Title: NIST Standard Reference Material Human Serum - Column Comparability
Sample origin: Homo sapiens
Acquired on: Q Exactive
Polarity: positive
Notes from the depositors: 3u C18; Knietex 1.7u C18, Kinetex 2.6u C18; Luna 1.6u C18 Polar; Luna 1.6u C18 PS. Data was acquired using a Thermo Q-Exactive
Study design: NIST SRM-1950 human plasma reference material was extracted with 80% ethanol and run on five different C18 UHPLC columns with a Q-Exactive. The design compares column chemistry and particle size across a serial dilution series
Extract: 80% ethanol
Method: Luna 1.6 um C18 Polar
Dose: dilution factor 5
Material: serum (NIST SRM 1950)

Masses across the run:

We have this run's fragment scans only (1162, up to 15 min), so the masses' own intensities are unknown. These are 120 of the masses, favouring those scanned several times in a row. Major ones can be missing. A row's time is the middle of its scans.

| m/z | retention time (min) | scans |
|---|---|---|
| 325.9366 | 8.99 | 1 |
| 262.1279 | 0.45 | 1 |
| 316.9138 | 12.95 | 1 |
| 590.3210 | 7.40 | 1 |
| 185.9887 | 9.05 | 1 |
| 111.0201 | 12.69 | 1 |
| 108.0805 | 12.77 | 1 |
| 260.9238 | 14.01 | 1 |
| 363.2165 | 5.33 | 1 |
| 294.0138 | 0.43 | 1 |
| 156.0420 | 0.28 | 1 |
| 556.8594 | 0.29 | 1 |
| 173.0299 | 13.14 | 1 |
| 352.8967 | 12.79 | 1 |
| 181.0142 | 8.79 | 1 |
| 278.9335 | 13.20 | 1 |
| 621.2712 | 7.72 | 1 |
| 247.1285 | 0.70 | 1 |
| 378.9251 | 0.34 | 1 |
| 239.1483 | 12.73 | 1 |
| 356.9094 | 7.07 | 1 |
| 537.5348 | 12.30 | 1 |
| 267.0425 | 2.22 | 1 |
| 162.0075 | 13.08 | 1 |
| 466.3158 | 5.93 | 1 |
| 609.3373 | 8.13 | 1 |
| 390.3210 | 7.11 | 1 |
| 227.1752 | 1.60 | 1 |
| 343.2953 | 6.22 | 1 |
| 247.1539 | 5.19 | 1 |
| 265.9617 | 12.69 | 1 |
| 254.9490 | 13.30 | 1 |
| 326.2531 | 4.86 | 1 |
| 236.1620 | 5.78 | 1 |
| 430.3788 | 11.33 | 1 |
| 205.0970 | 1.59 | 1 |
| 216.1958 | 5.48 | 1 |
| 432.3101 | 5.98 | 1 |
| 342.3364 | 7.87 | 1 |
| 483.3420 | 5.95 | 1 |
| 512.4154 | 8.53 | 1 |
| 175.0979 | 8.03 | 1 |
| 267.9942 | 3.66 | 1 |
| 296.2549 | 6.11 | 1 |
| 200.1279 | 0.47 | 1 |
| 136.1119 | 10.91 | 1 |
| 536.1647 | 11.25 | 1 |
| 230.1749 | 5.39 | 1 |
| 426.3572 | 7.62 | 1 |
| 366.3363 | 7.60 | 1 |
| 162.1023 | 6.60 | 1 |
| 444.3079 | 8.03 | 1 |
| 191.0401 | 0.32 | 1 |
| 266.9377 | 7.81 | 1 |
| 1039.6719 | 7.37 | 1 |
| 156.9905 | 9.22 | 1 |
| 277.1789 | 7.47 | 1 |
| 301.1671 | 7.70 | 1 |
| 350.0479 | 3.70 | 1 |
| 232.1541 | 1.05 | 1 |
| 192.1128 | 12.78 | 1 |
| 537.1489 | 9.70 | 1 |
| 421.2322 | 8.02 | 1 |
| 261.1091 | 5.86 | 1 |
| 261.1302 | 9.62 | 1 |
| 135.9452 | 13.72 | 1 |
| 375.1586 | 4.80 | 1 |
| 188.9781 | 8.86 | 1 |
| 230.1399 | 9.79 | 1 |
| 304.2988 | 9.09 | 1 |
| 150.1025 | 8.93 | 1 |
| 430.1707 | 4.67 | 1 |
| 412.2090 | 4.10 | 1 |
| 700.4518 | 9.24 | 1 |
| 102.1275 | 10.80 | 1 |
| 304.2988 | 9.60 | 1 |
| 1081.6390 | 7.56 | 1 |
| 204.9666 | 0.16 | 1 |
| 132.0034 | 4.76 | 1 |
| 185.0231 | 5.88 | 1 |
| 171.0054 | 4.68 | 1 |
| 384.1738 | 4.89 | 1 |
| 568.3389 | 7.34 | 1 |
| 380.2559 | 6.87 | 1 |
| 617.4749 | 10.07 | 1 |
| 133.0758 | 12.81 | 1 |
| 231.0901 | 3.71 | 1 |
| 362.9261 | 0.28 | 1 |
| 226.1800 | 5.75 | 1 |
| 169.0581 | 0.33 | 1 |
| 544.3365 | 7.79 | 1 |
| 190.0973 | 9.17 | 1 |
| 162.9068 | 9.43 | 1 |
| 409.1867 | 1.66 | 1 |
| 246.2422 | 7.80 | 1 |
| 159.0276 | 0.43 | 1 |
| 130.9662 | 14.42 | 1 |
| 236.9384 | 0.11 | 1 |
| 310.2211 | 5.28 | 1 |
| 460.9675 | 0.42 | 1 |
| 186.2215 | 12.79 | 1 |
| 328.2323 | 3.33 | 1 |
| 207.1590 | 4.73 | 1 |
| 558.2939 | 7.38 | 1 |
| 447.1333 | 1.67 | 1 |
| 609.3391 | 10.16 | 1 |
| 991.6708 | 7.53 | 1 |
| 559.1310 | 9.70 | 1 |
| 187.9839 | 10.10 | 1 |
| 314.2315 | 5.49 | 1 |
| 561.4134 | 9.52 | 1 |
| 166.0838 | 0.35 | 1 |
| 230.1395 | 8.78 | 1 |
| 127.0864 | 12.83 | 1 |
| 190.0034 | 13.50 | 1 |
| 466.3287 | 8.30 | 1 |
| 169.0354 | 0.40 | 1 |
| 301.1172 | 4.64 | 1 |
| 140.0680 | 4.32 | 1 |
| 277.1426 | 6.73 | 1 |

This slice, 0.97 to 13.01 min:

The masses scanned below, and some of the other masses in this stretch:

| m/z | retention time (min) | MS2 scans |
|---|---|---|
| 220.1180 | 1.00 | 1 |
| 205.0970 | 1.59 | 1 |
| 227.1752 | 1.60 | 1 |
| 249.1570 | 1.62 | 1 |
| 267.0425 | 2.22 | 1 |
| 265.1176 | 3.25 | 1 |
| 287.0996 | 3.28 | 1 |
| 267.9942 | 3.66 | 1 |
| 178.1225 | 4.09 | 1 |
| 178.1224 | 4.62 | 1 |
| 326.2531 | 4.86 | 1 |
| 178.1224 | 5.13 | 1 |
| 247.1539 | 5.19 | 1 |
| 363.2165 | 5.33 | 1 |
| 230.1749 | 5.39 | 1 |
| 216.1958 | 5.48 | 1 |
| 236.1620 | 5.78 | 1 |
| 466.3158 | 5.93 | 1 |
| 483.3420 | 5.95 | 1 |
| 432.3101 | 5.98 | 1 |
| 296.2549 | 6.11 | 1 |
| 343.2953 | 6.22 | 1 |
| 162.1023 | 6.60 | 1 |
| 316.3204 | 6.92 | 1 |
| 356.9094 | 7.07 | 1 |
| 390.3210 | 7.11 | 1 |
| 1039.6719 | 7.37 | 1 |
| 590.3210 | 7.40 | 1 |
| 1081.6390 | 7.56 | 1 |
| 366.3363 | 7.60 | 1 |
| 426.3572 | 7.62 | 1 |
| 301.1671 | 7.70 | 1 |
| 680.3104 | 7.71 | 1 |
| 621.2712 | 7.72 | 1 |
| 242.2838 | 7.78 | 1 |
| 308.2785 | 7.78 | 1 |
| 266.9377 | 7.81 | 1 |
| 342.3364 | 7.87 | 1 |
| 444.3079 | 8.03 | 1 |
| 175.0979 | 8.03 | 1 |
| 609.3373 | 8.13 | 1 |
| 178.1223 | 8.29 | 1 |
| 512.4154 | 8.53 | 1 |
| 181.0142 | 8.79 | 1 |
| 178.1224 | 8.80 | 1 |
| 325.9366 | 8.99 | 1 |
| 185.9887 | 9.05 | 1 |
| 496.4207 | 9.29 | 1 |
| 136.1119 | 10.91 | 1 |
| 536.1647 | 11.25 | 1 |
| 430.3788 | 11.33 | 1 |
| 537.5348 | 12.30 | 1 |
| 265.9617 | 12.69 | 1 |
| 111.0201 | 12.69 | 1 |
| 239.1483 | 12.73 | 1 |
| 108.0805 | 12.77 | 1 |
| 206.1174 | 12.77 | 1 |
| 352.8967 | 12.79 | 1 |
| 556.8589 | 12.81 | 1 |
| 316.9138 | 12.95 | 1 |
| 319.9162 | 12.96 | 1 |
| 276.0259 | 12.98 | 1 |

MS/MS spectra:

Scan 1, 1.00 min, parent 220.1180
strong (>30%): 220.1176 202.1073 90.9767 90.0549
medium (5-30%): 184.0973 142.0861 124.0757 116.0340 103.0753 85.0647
[M+H]+ of C9H17NO5, probably pantothenic acid, CC(C)(CO)C(O)C(=O)NCCC(=O)O. Confidence 0.84.
Chance of each structure for C9H17NO5 [M+H]+: pantothenic acid, CC(C)(CO)C(O)C(=O)NCCC(=O)O (0.84); other (0.16)
Fragment ions: 85.0647 C5H9O+; 90.0549 C3H8NO2+; 103.0753 C5H11O2+; 116.0340 C4H6NO3+; 124.0757 C7H10NO+; 142.0861 C7H12NO2+ (loss of C2H6O3); 184.0973 C9H14NO3+ (loss of 2 H2O); 202.1073 C9H16NO4+ (loss of H2O); 220.1176 C9H18NO5+ (precursor)

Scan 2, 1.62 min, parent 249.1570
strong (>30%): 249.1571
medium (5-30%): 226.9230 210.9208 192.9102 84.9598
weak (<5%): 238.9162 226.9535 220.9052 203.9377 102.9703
Reads as inorganic or metal-containing ion. Confidence 0.80.

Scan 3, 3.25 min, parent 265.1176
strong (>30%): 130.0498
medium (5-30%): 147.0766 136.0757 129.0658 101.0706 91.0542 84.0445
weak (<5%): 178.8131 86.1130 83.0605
[M+H]+ of Phenylacetylglutamine (C13H16N2O4); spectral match. N=C(O)CCC(N=C(O)Cc1ccccc1)C(=O)O.
Fragment ions: 83.0605 C4H7N2+; 84.0445 C4H6NO+; 91.0542 C7H7+ benzyl/tropylium; 101.0706 C4H9N2O+; 129.0658 C5H9N2O2+; 130.0498 C5H8NO3+; 136.0757 C8H10NO+; 147.0766 C5H11N2O3+

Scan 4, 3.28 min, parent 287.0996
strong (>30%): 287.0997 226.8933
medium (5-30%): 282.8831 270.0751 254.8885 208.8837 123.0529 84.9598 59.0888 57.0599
Elutes with scan 3, and together they fit one molecule, C13H16N2O4, as [M+H]+ there and [M+Na]+ here. The ion is then C13H16N2NaO4+.

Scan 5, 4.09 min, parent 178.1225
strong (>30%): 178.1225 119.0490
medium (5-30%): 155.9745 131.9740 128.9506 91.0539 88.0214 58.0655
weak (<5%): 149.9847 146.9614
The ion is C11H16NO+. Confidence 1.00.
Chance of each structure for C11H16NO [M]+: (2-formylphenyl)methyl-trimethylazanium, C[N+](C)(C)Cc1ccccc1C=O (0.20); trimethyl(phenacyl)azanium, C[N+](C)(C)CC(=O)c1ccccc1 (0.17); (3-formylphenyl)methyl-trimethylazanium, C[N+](C)(C)Cc1cccc(C=O)c1 (0.11); (4-formylphenyl)methyl-trimethylazanium, C[N+](C)(C)Cc1ccc(C=O)cc1 (0.07); other (0.45)
Fragment ions: 58.0655 C3H8N+; 91.0539 C7H7+ (loss of C4H9NO); 119.0490 C8H7O+ (loss of C3H9N); 178.1225 C11H16NO+ (precursor)

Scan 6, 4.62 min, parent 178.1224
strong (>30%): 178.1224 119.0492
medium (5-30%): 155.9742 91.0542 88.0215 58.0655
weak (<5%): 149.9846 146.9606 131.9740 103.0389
The ion is C11H16NO+. Confidence 1.00.
Chance of each structure for C11H16NO [M]+: trimethyl(phenacyl)azanium, C[N+](C)(C)CC(=O)c1ccccc1 (0.23); (3-formylphenyl)methyl-trimethylazanium, C[N+](C)(C)Cc1cccc(C=O)c1 (0.18); (2-formylphenyl)methyl-trimethylazanium, C[N+](C)(C)Cc1ccccc1C=O (0.17); (4-formylphenyl)methyl-trimethylazanium, C[N+](C)(C)Cc1ccc(C=O)cc1 (0.04); other (0.38)
Fragment ions: 58.0655 C3H8N+; 91.0542 C7H7+ (loss of C4H9NO); 119.0492 C8H7O+ (loss of C3H9N); 178.1224 C11H16NO+ (precursor)

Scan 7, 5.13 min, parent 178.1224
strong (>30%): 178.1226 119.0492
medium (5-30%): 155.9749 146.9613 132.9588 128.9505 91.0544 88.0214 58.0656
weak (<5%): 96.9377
The ion is C11H16NO+. Confidence 1.00.
Chance of each structure for C11H16NO [M]+: trimethyl(phenacyl)azanium, C[N+](C)(C)CC(=O)c1ccccc1 (0.23); (3-formylphenyl)methyl-trimethylazanium, C[N+](C)(C)Cc1cccc(C=O)c1 (0.18); (2-formylphenyl)methyl-trimethylazanium, C[N+](C)(C)Cc1ccccc1C=O (0.17); (4-formylphenyl)methyl-trimethylazanium, C[N+](C)(C)Cc1ccc(C=O)cc1 (0.04); other (0.38)
Fragment ions: 58.0656 C3H8N+; 91.0544 C7H7+ (loss of C4H9NO); 119.0492 C8H7O+ (loss of C3H9N); 178.1226 C11H16NO+ (precursor)

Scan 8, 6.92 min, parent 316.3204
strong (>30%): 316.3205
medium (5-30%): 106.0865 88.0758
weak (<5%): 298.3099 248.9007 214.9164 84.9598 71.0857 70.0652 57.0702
Tentatively 2-[2-hydroxyethyl(pentadecyl)amino]ethanol, CCCCCCCCCCCCCCCN(CCO)CCO or a related isomer (C19H41NO2, [M+H]+). Confidence 0.50.
Fragment ions: 57.0702 C4H9+; 70.0652 C4H8N+; 71.0857 C5H11+; 88.0758 C4H10NO+; 106.0865 C4H12NO2+; 298.3099 C19H40NO+ (loss of H2O); 316.3205 C19H42NO2+ (precursor)

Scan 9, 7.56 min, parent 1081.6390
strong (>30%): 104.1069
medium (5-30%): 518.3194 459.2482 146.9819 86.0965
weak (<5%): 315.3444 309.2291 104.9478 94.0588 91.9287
Formula: undetermined. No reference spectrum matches.

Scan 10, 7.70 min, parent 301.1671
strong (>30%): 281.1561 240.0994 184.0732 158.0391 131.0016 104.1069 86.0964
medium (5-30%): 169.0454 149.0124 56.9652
Formula: undetermined. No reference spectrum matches.

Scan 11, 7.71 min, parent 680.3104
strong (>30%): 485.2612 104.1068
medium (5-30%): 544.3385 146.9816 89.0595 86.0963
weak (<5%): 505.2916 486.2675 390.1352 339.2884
Formula: undetermined. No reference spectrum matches.

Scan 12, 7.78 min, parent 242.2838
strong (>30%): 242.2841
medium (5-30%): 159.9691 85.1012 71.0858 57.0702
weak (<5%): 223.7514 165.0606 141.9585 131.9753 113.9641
The ion is C16H36N+. Confidence 1.00.
Fragment ions: 57.0702 C4H9+; 71.0858 C5H11+; 85.1012 C6H13+; 242.2841 C16H36N+ (precursor)

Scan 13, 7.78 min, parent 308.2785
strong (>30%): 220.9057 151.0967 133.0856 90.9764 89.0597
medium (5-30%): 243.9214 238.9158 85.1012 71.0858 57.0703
The ion is C16H38NO4+. Confidence 0.90.
Fragment ions: 57.0703 C4H9+; 71.0858 C5H11+; 85.1012 C6H13+; 151.0967 C6H15O4+

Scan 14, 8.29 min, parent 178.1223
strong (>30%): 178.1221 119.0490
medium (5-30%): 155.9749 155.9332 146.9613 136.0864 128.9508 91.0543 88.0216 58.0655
The ion is C11H16NO+. Confidence 0.95.
Chance of each structure for C11H16NO [M]+: (2-formylphenyl)methyl-trimethylazanium, C[N+](C)(C)Cc1ccccc1C=O (0.26); trimethyl(phenacyl)azanium, C[N+](C)(C)CC(=O)c1ccccc1 (0.12); (3-formylphenyl)methyl-trimethylazanium, C[N+](C)(C)Cc1cccc(C=O)c1 (0.10); (4-formylphenyl)methyl-trimethylazanium, C[N+](C)(C)Cc1ccc(C=O)cc1 (0.07); other (0.45)
Fragment ions: 58.0655 C3H8N+; 91.0543 C7H7+ (loss of C4H9NO); 119.0490 C8H7O+ (loss of C3H9N); 178.1221 C11H16NO+ (precursor)

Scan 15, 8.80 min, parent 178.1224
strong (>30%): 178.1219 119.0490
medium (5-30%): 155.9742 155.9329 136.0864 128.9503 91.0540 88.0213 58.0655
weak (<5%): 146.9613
The ion is C11H16NO+. Confidence 0.94.
Chance of each structure for C11H16NO [M]+: (2-formylphenyl)methyl-trimethylazanium, C[N+](C)(C)Cc1ccccc1C=O (0.06); trimethyl(phenacyl)azanium, C[N+](C)(C)CC(=O)c1ccccc1 (0.06); other (0.88)
Fragment ions: 58.0655 C3H8N+; 91.0540 C7H7+ (loss of C4H9NO); 119.0490 C8H7O+ (loss of C3H9N); 178.1219 C11H16NO+ (precursor)

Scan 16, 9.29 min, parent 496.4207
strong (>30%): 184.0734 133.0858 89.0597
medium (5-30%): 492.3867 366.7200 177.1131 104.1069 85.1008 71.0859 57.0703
Formula: undetermined. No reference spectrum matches.

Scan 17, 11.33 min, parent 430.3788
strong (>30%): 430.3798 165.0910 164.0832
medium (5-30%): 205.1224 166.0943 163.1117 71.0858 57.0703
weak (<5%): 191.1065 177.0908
Formula: undetermined. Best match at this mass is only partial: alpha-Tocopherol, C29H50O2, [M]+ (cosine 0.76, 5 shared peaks).

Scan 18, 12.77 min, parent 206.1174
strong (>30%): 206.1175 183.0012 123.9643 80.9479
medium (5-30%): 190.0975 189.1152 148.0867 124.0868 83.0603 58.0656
The ion is C12H16NO2+. A better scan would help confirm this. Some main peaks are unassigned, so the spectrum may be mixed.

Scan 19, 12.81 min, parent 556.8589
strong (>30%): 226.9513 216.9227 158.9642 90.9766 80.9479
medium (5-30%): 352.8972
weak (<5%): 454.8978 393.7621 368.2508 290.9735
Reads as inorganic or metal-containing ion. Confidence 0.80.

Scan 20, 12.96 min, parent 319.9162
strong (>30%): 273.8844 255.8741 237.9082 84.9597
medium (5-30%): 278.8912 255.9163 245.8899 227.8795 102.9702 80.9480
Reads as inorganic or metal-containing ion. Confidence 0.80.

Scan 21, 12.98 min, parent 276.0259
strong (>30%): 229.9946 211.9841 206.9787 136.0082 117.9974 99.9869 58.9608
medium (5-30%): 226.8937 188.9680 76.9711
Reads as inorganic or metal-containing ion. Confidence 0.80.

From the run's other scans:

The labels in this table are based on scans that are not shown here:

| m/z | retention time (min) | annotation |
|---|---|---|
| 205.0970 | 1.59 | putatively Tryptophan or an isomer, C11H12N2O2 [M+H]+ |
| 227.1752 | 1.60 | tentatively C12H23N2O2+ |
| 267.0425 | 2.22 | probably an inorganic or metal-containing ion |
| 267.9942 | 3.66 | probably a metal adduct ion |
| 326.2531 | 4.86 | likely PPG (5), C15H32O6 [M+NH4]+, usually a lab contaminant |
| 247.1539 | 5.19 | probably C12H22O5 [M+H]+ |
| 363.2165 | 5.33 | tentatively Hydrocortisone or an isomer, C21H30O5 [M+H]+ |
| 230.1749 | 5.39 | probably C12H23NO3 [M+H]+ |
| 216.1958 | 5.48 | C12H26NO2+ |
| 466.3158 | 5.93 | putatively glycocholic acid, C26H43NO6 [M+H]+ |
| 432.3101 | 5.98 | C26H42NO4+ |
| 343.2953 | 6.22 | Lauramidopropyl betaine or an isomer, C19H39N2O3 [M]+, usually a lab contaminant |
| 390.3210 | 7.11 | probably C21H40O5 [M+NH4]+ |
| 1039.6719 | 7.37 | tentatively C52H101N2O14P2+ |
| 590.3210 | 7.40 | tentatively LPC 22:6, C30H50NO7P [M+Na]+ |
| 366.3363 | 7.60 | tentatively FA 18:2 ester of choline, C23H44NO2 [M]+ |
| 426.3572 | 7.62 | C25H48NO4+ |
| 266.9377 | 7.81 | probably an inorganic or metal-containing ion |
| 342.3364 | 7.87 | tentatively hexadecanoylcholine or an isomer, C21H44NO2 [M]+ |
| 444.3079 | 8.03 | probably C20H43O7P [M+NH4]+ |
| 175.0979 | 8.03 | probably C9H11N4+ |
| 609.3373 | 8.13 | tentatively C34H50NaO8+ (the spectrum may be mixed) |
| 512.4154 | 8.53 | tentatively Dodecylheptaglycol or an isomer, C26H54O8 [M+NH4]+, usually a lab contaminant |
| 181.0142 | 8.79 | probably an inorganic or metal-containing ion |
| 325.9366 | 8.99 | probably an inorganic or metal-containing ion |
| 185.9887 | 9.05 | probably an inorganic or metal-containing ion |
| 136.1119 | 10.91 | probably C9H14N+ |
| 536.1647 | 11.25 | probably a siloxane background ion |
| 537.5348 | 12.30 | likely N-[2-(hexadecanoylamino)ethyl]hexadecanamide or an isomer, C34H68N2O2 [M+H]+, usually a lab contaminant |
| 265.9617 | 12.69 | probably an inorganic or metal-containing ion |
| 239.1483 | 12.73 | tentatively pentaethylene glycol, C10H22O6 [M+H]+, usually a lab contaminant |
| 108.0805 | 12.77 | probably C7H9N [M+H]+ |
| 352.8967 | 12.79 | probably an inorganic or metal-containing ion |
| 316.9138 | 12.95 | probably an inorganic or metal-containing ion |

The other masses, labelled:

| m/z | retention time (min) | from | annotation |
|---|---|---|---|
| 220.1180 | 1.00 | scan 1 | likely pantothenic acid, C9H17NO5 [M+H]+ |
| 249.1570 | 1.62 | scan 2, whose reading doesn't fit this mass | unknown |
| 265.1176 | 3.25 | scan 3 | putatively Phenylacetylglutamine, C13H16N2O4 [M+H]+ |
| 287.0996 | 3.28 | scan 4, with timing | probably [M+Na]+ of the molecule that gives 265.1176 (putatively Phenylacetylglutamine) |
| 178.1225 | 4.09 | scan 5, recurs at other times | C11H16NO+ (perhaps background, or a peak's tail) |
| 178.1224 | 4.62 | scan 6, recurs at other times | C11H16NO+ (perhaps background, or a peak's tail) |
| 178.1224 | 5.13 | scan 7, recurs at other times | C11H16NO+ (perhaps background, or a peak's tail) |
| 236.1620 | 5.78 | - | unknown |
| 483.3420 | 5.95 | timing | probably [M+NH4]+ of the molecule that gives 466.3158 (putatively glycocholic acid) |
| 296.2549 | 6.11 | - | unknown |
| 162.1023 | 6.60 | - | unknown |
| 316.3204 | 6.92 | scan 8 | tentatively 2-[2-hydroxyethyl(pentadecyl)amino]ethanol or an isomer, C19H41NO2 [M+H]+, usually a lab contaminant |
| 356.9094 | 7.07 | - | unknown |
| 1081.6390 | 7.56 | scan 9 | unknown |
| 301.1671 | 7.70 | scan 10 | unknown |
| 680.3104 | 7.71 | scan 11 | unknown |
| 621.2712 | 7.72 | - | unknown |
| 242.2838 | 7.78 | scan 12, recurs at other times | C16H36N+ (perhaps background, or a peak's tail) |
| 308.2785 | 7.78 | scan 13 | C16H38NO4+ |
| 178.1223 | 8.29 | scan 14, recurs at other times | C11H16NO+ (perhaps background, or a peak's tail) |
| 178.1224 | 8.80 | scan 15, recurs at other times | C11H16NO+ (perhaps background, or a peak's tail) |
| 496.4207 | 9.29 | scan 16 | unknown |
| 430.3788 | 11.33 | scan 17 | unknown |
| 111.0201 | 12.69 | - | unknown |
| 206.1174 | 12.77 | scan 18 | probably C12H16NO2+ (the spectrum may be mixed) |
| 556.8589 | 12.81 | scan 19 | probably an inorganic or metal-containing ion |
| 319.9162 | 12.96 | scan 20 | probably an inorganic or metal-containing ion |
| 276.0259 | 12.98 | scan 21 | probably an inorganic or metal-containing ion |

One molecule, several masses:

- At 3.25 min, 2 masses probably come from one molecule, putatively Phenylacetylglutamine (C13H16N2O4): 265.1176 [M+H]+ and 287.0996 [M+Na]+.
- At 5.93 min, 2 masses probably come from one molecule, putatively glycocholic acid (C26H43NO6): 466.3158 [M+H]+ and 483.3420 [M+NH4]+.